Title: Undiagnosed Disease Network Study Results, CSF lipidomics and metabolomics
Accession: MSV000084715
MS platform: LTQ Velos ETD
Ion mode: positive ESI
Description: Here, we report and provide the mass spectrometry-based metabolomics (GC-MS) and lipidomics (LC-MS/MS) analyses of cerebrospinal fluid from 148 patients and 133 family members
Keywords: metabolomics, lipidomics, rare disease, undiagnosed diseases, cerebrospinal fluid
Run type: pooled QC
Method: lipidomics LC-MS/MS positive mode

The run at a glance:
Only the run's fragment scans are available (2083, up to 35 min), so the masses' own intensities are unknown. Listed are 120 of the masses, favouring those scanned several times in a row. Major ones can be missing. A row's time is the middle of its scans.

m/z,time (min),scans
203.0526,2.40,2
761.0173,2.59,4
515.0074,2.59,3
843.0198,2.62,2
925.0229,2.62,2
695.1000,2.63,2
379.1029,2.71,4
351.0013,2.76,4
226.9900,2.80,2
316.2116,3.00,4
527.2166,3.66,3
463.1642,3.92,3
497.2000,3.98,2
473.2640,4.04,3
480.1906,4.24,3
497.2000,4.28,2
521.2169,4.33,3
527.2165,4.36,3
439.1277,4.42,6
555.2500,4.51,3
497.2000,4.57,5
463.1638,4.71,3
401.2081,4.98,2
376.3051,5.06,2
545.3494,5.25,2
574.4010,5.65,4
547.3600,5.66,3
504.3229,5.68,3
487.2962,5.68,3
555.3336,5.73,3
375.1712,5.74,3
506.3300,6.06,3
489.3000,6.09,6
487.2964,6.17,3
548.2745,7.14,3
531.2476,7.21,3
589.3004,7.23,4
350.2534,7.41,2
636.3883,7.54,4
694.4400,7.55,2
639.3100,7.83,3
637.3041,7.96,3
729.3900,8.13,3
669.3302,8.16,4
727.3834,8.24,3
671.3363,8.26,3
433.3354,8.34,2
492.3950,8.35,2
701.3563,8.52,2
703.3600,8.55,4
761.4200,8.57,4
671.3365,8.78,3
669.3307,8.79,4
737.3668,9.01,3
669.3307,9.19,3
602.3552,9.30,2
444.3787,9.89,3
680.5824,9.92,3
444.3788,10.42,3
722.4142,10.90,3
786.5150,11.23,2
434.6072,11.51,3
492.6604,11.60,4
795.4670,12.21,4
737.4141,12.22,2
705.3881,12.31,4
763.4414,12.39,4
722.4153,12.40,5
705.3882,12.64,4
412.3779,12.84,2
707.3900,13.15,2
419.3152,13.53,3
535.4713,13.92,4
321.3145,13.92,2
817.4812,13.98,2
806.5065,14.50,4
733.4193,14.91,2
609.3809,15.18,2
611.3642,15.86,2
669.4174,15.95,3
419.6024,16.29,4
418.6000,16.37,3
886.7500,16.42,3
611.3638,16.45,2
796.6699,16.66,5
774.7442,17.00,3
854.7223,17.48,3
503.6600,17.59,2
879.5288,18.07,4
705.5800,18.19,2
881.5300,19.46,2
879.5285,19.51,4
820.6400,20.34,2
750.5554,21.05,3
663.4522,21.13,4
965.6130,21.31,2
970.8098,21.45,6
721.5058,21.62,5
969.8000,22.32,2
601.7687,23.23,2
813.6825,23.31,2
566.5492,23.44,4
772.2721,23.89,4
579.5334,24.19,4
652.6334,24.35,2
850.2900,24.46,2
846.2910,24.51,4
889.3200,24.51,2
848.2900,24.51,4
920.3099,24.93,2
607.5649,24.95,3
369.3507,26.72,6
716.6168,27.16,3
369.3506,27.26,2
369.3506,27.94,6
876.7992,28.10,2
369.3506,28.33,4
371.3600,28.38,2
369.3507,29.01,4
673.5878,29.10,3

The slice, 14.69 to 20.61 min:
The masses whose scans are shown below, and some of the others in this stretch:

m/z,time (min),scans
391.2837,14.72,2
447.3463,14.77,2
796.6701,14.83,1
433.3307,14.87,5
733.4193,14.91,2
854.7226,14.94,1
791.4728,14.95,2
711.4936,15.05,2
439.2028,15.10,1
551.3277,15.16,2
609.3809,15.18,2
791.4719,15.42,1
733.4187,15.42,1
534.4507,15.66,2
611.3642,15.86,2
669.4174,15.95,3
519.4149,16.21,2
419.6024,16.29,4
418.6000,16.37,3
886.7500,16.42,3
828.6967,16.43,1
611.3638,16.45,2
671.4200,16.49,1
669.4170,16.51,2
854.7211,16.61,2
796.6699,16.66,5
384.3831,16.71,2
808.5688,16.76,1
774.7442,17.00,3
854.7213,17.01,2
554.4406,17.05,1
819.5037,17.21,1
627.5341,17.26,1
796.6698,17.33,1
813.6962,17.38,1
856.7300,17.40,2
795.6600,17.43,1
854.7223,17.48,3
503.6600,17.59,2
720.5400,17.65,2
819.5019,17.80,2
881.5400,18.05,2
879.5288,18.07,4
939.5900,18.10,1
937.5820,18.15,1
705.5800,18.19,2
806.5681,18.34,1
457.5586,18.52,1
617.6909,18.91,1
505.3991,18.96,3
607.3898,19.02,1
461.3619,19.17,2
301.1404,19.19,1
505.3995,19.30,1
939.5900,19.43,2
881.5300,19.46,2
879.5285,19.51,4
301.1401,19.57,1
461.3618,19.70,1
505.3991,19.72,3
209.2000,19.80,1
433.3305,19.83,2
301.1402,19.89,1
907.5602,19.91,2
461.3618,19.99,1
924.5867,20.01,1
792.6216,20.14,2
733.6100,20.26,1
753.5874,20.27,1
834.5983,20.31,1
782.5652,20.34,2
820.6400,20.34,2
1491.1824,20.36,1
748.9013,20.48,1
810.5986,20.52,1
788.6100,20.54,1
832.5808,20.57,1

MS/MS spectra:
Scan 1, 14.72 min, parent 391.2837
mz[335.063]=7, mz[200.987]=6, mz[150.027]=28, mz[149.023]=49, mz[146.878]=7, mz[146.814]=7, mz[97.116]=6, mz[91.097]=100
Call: Ion formula probably C24H39O4+. A better scan would help confirm this.

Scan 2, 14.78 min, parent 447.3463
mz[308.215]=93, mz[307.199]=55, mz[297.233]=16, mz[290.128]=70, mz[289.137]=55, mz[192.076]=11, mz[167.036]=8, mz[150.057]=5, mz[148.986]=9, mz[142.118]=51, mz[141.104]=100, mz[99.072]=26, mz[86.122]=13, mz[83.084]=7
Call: Ion formula probably C28H47O4+. A better scan would help confirm this. Some main peaks are unassigned, so the spectrum may be mixed.

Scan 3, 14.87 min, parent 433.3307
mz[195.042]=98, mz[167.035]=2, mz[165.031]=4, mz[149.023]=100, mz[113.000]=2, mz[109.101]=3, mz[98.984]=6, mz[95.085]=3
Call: Ion formula probably C27H45O4+.
Peak assignments: m/z 149.023 C8H5O3+

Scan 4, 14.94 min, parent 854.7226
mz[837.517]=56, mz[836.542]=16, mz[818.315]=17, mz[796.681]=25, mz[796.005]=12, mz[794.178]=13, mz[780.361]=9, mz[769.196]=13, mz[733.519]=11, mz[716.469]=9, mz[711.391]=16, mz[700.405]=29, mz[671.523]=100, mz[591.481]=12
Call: Ion formula probably C54H96NO6+.

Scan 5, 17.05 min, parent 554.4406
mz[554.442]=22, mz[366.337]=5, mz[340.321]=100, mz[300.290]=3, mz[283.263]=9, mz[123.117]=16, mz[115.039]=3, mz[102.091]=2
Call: Formula candidates: C32H60NO6+ 0.57. If C32H60NO6+: assigned ions: 366.337 C23H44NO2+, 340.321 C21H42NO2+, 283.263 C18H35O2+, 123.117 C9H15+.

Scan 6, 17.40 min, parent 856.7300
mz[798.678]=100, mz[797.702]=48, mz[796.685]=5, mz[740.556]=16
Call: Ion formula probably C54H96NO6+. The selected precursor is its M+2 isotope peak.

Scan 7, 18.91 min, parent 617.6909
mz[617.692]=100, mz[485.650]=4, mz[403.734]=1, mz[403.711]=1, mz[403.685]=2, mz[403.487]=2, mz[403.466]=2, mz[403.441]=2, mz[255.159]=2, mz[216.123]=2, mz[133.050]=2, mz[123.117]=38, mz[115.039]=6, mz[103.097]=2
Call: Mass differences fit C5H8O4 to 485.650. Small ions: 103.097 C3H11N4+.

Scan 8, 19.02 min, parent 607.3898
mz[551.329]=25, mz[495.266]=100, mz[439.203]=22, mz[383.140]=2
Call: Ion C38H56O4P+, likely [M+H]+ of C38H55O4P; structure open. Class: Organic phosphoric acids and derivatives.
Candidates for C38H55O4P [M+H]+, with the chance of each: CC(C)(C)c1ccc(OP(=O)(Oc2ccc(C(C)(C)C)cc2C(C)(C)C)Oc2ccc(C(C)(C)C)cc2C(C)(C)C)cc1 (in silico) 16% | (2-tert-butylphenyl) bis(2,4-ditert-butylphenyl) phosphate, CC(C)(C)c1ccc(OP(=O)(Oc2ccccc2C(C)(C)C)Oc2ccc(C(C)(C)C)cc2C(C)(C)C)c(C(C)(C)C)c1 4% | not listed 80%
Peak assignments: m/z 551.329 C34H48O4P+ | m/z 495.266 C30H40O4P+ | m/z 439.203 C26H32O4P+

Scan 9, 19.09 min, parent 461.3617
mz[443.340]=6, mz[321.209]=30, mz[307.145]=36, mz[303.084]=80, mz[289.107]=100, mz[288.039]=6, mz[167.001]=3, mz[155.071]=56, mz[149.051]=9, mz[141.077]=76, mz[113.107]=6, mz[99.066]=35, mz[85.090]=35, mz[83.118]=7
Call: Ion formula probably C29H49O4+. A better scan would help confirm this. Some main peaks are unassigned, so the spectrum may be mixed.

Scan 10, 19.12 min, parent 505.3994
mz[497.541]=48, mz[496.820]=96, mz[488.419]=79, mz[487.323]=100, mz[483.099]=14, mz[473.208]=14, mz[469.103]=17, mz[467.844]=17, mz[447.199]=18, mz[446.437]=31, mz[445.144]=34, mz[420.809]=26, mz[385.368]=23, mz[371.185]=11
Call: Ion formula probably C30H53N2O4+. A better scan would help confirm this. Some main peaks are unassigned, so the spectrum may be mixed.

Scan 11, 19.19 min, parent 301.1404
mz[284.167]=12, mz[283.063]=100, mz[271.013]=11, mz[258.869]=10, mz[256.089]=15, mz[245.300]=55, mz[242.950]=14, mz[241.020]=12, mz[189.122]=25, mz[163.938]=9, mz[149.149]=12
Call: Composition C16H22NaO4+; not identified further. Another ion of the same compound would help confirm this.

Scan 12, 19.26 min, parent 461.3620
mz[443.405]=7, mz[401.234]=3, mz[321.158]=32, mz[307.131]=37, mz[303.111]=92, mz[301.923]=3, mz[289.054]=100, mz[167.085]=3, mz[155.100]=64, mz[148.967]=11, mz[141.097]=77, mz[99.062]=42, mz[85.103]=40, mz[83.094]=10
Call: Composition C29H49O4+; not identified further. A better scan would help confirm this. Some main peaks are unassigned, so the spectrum may be mixed.

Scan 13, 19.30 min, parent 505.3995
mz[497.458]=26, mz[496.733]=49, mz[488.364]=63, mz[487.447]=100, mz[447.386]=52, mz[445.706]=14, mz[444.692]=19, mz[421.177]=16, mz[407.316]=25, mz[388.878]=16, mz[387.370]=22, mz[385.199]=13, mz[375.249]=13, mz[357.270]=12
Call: Ion formula probably C30H53N2O4+. A better scan would help confirm this.

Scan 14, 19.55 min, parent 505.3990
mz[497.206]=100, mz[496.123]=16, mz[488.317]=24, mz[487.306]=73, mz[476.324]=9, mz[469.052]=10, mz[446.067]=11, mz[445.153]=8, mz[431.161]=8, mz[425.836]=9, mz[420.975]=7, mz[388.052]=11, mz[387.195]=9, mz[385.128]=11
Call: Ion formula probably C30H53N2O4+. A better scan would help confirm this. Some main peaks are unassigned, so the spectrum may be mixed.

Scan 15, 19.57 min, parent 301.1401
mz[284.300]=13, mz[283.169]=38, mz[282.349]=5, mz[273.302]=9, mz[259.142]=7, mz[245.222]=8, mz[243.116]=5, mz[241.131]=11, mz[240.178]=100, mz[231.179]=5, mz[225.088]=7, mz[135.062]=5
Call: Composition C16H22NaO4+; not identified further. Another ion of the same compound would help confirm this.

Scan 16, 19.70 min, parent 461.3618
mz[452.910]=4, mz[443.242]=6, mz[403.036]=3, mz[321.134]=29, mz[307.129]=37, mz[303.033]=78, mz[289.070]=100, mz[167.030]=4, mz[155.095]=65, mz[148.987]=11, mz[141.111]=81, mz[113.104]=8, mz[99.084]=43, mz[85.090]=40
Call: Composition C29H49O4+; not identified further. A better scan would help confirm this. Some main peaks are unassigned, so the spectrum may be mixed.

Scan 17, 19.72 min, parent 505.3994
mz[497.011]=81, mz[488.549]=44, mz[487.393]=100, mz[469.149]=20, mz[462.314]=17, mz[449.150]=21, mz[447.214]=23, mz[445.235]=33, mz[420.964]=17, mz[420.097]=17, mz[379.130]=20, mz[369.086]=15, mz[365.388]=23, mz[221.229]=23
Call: Ion formula probably C30H53N2O4+. A better scan would help confirm this.

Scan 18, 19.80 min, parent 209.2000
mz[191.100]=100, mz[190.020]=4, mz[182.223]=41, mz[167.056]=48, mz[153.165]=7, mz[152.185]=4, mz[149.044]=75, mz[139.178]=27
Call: Ion formula probably C13H25N2+. A better scan would help confirm this. Some main peaks are unassigned, so the spectrum may be mixed.

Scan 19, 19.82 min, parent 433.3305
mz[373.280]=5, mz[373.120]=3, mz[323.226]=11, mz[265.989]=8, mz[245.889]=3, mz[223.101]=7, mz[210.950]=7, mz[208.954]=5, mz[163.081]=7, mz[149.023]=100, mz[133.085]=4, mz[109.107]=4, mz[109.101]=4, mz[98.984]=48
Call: Ion formula probably C27H45O4+.
Candidates for C27H44O4 [M+H]+, with the chance of each: 2-O-decyl 1-O-nonyl benzene-1,2-dicarboxylate, CCCCCCCCCCOC(=O)c1ccccc1C(=O)OCCCCCCCCC 16% | not listed 84%
Peak assignments: m/z 149.023 C8H5O3+

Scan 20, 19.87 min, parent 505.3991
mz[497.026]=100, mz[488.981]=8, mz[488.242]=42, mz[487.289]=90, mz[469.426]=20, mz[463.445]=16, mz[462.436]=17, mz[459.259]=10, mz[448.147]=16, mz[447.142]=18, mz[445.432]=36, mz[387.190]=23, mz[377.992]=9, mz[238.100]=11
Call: Ion formula probably C30H53N2O4+. A better scan would help confirm this. Some main peaks are unassigned, so the spectrum may be mixed.

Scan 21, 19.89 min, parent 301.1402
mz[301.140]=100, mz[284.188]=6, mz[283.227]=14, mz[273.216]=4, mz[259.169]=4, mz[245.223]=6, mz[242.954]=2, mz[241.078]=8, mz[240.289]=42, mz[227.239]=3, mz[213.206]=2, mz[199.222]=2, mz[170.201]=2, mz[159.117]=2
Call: Composition C16H22NaO4+; not identified further. Another ion of the same compound would help confirm this.

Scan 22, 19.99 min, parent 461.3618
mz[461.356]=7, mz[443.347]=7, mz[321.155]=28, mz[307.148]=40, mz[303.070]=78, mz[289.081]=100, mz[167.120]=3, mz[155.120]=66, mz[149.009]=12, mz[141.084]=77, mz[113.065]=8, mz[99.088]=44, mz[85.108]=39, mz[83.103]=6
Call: Composition C29H49O4+; not identified further. A better scan would help confirm this. Some main peaks are unassigned, so the spectrum may be mixed.

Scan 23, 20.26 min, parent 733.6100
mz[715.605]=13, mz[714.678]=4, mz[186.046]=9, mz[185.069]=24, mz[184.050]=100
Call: Ion formula probably C42H86O7P+. A better scan would help confirm this.
Peak assignments: m/z 715.605 C42H84O6P+

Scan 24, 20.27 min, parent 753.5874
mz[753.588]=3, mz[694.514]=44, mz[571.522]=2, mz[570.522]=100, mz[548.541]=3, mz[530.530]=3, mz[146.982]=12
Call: Likely the lipid SM 36:1;O2 (C41H83N2O6P, [M+Na]+).
Peak assignments: m/z 753.588 C41H83N2NaO6P+ (precursor) | m/z 694.514 C38H74NNaO6P+

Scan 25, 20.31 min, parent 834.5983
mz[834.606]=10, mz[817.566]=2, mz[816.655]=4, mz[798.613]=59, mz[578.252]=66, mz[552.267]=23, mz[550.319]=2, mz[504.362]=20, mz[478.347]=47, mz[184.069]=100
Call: Ion formula probably C48H85NO8P+.

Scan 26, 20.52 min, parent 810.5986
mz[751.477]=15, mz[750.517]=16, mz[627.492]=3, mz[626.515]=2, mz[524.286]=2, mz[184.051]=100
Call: Likely the lipid PC 38:4 (C46H84NO8P, [M+H]+). A better scan would help confirm this.

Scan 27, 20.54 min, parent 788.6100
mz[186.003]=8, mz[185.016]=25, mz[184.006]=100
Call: Ion formula probably C44H87NO8P+. A better scan would help confirm this.

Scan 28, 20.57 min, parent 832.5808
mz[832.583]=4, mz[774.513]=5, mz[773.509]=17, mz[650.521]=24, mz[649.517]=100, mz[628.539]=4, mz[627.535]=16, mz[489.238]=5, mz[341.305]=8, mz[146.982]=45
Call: Elutes with scan 26, and together they fit one molecule, C46H84NO8P, as [M+H]+ there and [M+Na]+ here. Tentatively the lipid PC 38:4 (C46H84NO8P, [M+Na]+).
Peak assignments: m/z 832.583 C46H84NNaO8P+ (precursor) | m/z 773.509 C43H75NaO8P+ | m/z 489.238 C25H39NaO6P+ | m/z 341.305 C21H41O3+ | m/z 146.982 C2H5NaO4P+

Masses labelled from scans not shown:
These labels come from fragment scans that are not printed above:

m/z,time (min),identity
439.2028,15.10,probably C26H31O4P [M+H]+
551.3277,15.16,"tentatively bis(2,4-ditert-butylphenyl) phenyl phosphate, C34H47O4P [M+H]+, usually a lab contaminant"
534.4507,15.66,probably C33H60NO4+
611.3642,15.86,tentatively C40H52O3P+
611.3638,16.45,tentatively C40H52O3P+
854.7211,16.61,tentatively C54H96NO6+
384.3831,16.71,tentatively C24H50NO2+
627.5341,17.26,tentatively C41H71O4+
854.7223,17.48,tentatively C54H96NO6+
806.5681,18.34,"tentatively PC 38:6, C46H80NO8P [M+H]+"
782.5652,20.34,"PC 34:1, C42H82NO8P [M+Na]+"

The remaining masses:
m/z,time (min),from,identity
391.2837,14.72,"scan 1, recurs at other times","tentatively C24H39O4+ (perhaps background, or a peak's tail)"
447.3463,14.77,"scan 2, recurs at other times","tentatively C28H47O4+ (the spectrum may be mixed) (perhaps background, or a peak's tail)"
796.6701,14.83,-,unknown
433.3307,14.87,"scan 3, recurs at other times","tentatively C27H45O4+ (perhaps background, or a peak's tail)"
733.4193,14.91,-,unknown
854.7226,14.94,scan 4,tentatively C54H96NO6+
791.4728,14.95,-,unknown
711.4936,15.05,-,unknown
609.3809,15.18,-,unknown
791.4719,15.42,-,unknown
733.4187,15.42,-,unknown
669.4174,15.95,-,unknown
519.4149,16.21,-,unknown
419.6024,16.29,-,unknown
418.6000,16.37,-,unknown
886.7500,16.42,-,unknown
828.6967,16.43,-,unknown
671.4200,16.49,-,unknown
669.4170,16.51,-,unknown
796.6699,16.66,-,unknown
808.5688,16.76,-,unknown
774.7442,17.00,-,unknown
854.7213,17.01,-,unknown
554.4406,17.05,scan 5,unknown
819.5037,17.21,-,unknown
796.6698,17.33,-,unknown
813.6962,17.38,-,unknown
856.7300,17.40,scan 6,perhaps an isotope peak of C54H96NO6+
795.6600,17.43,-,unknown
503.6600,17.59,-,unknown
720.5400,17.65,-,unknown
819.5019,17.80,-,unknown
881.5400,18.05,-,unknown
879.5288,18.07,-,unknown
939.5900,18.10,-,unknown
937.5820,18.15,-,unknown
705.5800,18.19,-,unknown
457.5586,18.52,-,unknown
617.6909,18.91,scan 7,unknown
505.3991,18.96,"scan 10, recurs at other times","tentatively C30H53N2O4+ (the spectrum may be mixed) (perhaps background, or a peak's tail)"
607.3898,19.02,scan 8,probably C38H55O4P [M+H]+
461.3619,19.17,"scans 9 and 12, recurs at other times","tentatively C29H49O4+ (the spectrum may be mixed) (perhaps background, or a peak's tail)"
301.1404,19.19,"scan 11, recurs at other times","probably C16H22NaO4+ (perhaps background, or a peak's tail)"
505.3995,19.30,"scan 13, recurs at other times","tentatively C30H53N2O4+ (perhaps background, or a peak's tail)"
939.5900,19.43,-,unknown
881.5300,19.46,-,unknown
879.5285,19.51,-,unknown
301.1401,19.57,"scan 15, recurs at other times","probably C16H22NaO4+ (perhaps background, or a peak's tail)"
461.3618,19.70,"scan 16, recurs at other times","probably C29H49O4+ (the spectrum may be mixed) (perhaps background, or a peak's tail)"
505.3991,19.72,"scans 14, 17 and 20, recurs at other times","tentatively C30H53N2O4+ (the spectrum may be mixed) (perhaps background, or a peak's tail)"
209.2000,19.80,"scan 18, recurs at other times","tentatively C13H25N2+ (the spectrum may be mixed) (perhaps background, or a peak's tail)"
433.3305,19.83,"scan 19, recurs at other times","tentatively C27H45O4+ (perhaps background, or a peak's tail)"
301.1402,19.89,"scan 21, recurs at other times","probably C16H22NaO4+ (perhaps background, or a peak's tail)"
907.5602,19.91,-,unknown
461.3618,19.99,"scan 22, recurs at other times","probably C29H49O4+ (the spectrum may be mixed) (perhaps background, or a peak's tail)"
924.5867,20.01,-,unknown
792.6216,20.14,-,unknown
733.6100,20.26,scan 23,tentatively C42H86O7P+
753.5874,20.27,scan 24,"likely SM 36:1;O2, C41H83N2O6P [M+Na]+"
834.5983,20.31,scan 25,tentatively C48H85NO8P+
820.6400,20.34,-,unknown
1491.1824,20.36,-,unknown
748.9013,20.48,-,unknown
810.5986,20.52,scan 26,"likely PC 38:4, C46H84NO8P [M+H]+"
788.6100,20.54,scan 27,tentatively C44H87NO8P+
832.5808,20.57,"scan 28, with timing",probably [M+Na]+ of the molecule that gives 810.5986 (likely PC 38:4)

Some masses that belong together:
- At 20.52 min, 2 masses probably come from one molecule, likely PC 38:4 (C46H84NO8P): 810.5986 [M+H]+ and 832.5808 [M+Na]+.